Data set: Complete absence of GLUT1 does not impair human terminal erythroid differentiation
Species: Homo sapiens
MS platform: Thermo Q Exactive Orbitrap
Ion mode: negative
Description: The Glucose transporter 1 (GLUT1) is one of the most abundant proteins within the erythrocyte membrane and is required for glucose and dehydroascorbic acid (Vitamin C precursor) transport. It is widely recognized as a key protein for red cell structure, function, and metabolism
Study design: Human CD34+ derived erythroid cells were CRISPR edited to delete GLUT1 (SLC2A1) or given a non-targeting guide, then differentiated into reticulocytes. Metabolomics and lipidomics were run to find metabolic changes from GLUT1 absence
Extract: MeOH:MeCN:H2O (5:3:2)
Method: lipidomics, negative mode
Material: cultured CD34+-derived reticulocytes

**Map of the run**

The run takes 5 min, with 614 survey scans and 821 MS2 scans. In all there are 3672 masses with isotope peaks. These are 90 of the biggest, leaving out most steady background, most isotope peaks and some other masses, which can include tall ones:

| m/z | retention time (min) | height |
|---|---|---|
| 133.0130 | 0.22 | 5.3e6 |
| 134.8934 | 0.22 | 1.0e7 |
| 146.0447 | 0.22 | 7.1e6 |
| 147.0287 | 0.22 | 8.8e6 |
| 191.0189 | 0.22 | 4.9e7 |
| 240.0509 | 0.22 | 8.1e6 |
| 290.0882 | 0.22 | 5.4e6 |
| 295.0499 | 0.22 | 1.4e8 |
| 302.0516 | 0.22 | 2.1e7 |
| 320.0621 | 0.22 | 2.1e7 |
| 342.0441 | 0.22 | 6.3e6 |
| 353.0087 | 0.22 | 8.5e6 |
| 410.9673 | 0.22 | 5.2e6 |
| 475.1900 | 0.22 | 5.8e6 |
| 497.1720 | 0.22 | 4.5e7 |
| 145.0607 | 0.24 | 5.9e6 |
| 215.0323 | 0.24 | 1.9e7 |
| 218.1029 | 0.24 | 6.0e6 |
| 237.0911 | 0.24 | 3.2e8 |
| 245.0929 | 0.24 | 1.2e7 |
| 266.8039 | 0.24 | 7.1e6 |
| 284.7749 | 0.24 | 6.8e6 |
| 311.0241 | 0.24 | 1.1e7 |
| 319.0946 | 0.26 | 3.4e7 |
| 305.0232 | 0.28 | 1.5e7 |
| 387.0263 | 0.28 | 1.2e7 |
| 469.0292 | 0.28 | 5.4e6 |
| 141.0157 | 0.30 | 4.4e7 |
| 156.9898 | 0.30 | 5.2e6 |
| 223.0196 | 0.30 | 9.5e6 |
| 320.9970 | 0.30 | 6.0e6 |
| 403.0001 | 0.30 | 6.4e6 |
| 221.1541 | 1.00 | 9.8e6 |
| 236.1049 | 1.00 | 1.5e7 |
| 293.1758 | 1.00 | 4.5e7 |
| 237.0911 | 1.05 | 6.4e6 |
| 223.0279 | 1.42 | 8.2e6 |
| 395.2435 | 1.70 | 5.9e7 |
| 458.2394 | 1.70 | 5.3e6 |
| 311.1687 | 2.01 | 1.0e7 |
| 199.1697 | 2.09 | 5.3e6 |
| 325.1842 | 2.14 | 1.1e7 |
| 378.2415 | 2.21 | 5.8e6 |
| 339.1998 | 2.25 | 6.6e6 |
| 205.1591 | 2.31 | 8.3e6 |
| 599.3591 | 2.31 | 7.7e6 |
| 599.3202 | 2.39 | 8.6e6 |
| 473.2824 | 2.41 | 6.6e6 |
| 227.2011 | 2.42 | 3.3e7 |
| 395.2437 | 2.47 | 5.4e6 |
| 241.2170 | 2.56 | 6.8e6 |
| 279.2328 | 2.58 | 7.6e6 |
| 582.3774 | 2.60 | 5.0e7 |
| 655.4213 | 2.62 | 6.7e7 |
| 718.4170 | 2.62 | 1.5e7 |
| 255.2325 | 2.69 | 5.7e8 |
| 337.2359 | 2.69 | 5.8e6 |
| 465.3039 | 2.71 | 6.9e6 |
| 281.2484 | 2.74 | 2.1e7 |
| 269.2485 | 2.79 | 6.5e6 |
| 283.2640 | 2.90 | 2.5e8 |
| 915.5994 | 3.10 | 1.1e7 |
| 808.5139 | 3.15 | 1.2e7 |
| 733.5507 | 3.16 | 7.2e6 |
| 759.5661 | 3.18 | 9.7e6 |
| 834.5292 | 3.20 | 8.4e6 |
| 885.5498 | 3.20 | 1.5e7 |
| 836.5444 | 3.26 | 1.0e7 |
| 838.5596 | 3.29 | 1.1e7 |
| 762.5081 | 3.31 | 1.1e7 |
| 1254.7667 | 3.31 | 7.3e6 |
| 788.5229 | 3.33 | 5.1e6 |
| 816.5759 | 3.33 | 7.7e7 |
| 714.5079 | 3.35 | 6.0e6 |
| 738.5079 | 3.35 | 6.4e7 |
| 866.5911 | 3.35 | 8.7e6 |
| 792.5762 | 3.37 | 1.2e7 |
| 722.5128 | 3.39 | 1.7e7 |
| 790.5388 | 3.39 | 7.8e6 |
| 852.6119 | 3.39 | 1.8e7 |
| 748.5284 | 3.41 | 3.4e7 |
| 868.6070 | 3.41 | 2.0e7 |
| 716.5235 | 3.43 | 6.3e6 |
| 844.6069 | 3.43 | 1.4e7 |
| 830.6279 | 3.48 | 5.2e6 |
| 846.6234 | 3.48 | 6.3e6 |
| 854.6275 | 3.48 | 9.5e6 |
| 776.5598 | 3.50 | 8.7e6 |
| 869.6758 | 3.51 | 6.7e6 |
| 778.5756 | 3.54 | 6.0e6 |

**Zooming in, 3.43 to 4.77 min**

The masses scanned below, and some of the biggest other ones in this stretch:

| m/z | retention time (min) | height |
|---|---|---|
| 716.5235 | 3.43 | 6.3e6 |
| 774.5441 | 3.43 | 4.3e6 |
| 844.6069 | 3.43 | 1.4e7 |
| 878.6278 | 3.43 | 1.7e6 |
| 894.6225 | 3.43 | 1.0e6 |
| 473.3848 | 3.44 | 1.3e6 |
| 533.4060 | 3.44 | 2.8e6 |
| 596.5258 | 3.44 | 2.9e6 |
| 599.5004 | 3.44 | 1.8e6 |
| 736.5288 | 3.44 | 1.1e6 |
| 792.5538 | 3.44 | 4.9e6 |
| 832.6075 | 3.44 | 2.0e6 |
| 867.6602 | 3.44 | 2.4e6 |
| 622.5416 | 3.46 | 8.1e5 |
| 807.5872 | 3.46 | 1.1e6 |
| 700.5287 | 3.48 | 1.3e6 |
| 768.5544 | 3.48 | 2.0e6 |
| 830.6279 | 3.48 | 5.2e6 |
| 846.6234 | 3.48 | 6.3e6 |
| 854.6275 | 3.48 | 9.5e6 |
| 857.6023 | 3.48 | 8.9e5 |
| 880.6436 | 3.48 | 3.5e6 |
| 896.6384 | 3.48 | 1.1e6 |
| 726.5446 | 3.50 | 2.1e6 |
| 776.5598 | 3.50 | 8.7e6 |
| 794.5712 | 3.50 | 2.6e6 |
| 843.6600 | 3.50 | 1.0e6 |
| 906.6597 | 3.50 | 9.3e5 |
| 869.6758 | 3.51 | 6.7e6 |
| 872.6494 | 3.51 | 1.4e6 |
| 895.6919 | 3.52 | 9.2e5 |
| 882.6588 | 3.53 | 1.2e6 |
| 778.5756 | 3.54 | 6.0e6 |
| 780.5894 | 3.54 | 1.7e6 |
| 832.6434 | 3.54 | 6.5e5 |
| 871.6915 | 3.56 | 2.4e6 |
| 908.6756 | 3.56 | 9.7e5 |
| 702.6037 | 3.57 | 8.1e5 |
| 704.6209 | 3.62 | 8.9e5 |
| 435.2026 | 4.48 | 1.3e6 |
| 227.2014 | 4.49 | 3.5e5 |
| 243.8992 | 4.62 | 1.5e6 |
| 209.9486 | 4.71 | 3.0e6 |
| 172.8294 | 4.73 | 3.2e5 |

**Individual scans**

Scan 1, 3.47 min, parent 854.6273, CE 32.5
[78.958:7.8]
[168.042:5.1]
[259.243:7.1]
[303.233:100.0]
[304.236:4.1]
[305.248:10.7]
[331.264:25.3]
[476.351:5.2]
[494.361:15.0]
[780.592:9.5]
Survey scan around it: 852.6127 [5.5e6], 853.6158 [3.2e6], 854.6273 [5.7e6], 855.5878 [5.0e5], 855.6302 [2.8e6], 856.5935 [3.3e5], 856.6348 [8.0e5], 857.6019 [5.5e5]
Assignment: Likely the lipid PC O-38:4 (C46H86NO7P, [M+CH3COO]-).
Peak assignments:
494.361 C25H53NO6P-
476.351 C25H51NO5P-
331.264 C22H35O2-
305.248 C20H33O2-
303.233 C20H31O2-
259.243 C19H31-
168.042 C4H11NO4P-

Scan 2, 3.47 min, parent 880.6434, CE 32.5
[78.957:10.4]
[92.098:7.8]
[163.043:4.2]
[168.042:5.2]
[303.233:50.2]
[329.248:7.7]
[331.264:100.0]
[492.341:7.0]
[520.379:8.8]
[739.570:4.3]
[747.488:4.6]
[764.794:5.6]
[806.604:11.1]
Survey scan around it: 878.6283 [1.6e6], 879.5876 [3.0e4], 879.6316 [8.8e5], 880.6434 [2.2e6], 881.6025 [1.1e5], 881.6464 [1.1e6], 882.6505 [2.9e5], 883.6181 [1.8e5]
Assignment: Tentatively the lipid PC O-40:5 (C48H88NO7P, [M+CH3COO]-).
Peak assignments:
806.604 C47H85NO7P-
329.248 C22H33O2-
303.233 C20H31O2-
168.042 C4H11NO4P-

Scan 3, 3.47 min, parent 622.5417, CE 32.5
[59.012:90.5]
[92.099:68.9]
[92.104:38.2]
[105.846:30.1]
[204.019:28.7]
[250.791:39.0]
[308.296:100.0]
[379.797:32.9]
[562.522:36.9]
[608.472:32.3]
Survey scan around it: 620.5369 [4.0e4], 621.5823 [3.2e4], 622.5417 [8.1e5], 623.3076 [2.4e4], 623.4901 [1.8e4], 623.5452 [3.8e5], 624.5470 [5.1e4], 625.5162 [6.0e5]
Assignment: Tentative composition C38H72NO5-. A better scan would help confirm this. Much of the strong signal is not assigned to this ion.

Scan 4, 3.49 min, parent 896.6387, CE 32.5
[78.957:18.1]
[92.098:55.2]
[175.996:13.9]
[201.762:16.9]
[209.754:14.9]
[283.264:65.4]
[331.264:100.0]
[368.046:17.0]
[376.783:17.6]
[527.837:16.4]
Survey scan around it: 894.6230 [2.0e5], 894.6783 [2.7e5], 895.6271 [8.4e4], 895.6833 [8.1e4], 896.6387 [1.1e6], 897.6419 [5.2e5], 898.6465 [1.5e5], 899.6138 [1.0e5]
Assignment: Tentative composition C50H91NO10P-.

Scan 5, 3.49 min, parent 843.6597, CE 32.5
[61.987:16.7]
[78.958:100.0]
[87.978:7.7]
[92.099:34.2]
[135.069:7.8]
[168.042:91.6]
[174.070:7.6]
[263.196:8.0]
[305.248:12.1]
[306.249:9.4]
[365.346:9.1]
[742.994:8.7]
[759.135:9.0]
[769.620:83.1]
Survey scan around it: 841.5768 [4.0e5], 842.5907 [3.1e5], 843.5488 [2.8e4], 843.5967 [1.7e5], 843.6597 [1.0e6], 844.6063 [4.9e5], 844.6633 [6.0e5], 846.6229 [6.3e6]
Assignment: Tentative composition C47H92N2O8P-.
Peak assignments:
769.620 C44H86N2O6P-
305.248 C20H33O2-
263.196 C12H27N2O4-
168.042 C4H11NO4P-

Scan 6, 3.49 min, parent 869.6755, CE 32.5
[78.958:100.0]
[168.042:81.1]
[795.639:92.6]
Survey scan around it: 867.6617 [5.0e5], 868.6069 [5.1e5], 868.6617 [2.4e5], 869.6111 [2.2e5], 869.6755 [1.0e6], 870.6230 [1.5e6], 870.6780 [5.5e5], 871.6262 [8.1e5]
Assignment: Ion formula C49H94N2O8P-; adduct and structure open.

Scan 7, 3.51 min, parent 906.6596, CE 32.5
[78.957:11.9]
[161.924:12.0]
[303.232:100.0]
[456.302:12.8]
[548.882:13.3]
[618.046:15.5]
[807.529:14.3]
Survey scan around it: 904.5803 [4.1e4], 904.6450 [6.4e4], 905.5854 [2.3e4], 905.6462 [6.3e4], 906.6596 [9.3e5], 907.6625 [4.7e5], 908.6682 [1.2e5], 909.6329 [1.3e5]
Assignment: Tentatively the lipid PS O-46:5 (C52H94NO9P, [M-H]-).
Peak assignments:
303.232 C20H31O2-

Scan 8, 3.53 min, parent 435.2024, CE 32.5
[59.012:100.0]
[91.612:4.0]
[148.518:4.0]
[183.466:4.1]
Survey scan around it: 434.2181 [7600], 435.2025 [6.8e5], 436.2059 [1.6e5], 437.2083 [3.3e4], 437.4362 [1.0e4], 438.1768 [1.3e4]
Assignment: Tentative composition C23H31O8-. A better scan would help confirm this. Much of the strong signal is not assigned to this ion.

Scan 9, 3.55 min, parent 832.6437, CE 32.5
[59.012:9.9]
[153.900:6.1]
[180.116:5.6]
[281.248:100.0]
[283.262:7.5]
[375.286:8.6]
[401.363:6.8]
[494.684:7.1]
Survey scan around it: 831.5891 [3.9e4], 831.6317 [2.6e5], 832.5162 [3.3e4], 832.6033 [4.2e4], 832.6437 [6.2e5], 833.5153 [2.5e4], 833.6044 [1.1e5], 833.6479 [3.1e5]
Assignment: Tentative composition C46H91NO9P-.
Peak assignments:
401.363 C24H49O4-
283.262 C18H35O2-
281.248 C18H33O2-

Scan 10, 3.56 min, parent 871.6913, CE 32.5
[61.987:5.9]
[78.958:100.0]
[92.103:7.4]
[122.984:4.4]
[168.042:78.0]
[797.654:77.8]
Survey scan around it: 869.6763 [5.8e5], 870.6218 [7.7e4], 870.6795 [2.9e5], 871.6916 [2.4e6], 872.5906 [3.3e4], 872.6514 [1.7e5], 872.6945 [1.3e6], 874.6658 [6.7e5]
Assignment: Likely formula C47H93N2O6P ([M+CH3COO]-, ion C49H96N2O8P-).
Peak assignments:
797.654 C46H90N2O6P-
168.042 C4H11NO4P-
122.984 C2H4O4P-

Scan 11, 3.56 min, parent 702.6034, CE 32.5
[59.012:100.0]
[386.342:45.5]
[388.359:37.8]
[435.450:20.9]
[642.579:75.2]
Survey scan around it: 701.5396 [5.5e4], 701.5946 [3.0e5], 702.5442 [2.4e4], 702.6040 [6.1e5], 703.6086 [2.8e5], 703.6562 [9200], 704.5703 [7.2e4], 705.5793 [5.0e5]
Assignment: Tentative composition C44H80NO5-.

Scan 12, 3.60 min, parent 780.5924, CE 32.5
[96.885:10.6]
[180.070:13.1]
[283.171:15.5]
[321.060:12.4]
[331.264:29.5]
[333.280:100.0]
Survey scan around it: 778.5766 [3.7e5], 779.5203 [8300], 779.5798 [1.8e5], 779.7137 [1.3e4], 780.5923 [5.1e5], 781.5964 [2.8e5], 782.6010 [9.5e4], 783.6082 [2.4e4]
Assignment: Likely formula C45H84NO7P ([M-H]-, ion C45H83NO7P-).

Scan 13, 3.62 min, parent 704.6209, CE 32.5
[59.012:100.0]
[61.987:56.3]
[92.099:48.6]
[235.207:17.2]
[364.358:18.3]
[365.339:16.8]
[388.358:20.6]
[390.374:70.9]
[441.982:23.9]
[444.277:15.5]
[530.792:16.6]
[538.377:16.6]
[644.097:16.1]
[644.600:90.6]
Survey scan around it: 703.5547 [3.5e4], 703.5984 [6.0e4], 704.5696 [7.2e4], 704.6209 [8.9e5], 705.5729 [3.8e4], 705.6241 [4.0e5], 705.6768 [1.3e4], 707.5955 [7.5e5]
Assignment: Tentative composition C44H82NO5-.

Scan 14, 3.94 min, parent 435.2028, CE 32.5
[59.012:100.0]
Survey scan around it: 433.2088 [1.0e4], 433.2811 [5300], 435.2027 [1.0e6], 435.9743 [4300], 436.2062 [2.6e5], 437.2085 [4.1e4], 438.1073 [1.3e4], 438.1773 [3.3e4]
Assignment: Tentative composition C23H31O8-. Much of the strong signal is not assigned to this ion.

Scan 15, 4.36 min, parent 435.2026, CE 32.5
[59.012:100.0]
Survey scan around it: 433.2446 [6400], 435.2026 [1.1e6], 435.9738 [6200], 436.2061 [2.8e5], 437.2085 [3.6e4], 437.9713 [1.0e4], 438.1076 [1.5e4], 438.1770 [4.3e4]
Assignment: Tentative composition C23H31O8-. A better scan would help confirm this. Much of the strong signal is not assigned to this ion.

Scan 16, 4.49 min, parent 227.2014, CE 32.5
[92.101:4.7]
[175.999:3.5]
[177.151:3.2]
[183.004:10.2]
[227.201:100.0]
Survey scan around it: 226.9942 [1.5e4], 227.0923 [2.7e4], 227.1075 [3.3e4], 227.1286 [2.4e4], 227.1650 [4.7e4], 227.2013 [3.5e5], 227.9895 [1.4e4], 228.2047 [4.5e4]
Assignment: Tentative composition C14H27O2-.

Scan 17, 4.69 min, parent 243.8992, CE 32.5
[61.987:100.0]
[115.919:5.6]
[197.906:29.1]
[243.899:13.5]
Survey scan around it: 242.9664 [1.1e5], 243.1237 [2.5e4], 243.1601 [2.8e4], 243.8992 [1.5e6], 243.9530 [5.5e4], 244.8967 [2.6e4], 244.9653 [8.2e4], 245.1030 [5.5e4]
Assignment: Reads as inorganic or metal-containing ion. A better scan would help confirm this.

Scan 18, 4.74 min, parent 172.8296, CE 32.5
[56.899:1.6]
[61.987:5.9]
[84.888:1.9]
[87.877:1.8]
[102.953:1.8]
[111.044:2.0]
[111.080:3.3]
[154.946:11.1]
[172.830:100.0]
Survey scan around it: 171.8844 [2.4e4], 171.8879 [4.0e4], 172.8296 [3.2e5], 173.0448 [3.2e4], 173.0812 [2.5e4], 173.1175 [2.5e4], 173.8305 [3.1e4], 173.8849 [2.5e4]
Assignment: Reads as inorganic or metal-containing ion.

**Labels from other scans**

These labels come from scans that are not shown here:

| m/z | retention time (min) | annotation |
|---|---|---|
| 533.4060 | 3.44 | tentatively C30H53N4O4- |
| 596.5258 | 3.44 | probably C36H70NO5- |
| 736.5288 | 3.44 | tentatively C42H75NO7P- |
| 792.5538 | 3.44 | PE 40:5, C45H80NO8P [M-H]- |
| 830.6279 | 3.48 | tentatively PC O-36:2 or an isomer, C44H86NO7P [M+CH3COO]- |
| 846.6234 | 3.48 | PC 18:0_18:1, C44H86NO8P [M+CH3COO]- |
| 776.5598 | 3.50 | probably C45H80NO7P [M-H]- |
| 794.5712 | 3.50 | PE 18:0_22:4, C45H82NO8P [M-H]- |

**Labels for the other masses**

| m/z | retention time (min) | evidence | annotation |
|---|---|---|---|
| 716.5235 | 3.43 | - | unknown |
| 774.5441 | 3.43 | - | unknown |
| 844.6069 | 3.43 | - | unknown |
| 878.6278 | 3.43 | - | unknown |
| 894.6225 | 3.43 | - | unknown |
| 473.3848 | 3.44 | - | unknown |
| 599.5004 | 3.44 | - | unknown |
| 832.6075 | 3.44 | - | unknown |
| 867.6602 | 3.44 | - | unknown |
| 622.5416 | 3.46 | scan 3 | tentatively C38H72NO5- (the spectrum may be mixed) |
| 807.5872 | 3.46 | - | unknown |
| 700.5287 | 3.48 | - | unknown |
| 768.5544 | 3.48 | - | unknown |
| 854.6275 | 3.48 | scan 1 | likely PC O-38:4, C46H86NO7P [M+CH3COO]- |
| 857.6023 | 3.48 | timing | probably [M+NO3]- of the molecule that gives 854.6275 (likely PC O-38:4) |
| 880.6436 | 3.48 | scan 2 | tentatively PC O-40:5, C48H88NO7P [M+CH3COO]- |
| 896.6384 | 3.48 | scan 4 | tentatively C50H91NO10P- |
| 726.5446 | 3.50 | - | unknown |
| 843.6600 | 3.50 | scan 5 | tentatively C47H92N2O8P- |
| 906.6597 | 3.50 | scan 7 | tentatively PS O-46:5, C52H94NO9P [M-H]- |
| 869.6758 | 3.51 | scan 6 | probably C49H94N2O8P- |
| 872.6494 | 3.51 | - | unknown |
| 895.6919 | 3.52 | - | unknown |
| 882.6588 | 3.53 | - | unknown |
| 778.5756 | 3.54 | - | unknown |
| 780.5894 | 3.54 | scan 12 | probably C45H84NO7P [M-H]- |
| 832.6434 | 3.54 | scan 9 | tentatively C46H91NO9P- |
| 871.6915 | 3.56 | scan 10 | probably C47H93N2O6P [M+CH3COO]- |
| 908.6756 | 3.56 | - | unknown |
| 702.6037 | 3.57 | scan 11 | tentatively C44H80NO5- |
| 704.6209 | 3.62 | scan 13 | tentatively C44H82NO5- |
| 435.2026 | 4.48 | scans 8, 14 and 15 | tentatively C23H31O8- (the spectrum may be mixed) |
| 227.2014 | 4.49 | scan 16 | tentatively C14H27O2- |
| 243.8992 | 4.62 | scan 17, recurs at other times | probably an inorganic or metal-containing ion (perhaps background, or a peak's tail) |
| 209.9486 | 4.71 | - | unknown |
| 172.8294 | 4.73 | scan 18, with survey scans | probably an isotope peak of 170.8324 |

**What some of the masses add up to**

- At 3.48 min, 2 masses probably come from one molecule, likely PC O-38:4 (C46H86NO7P): 854.6275 [M+CH3COO]- and 857.6023 [M+NO3]-.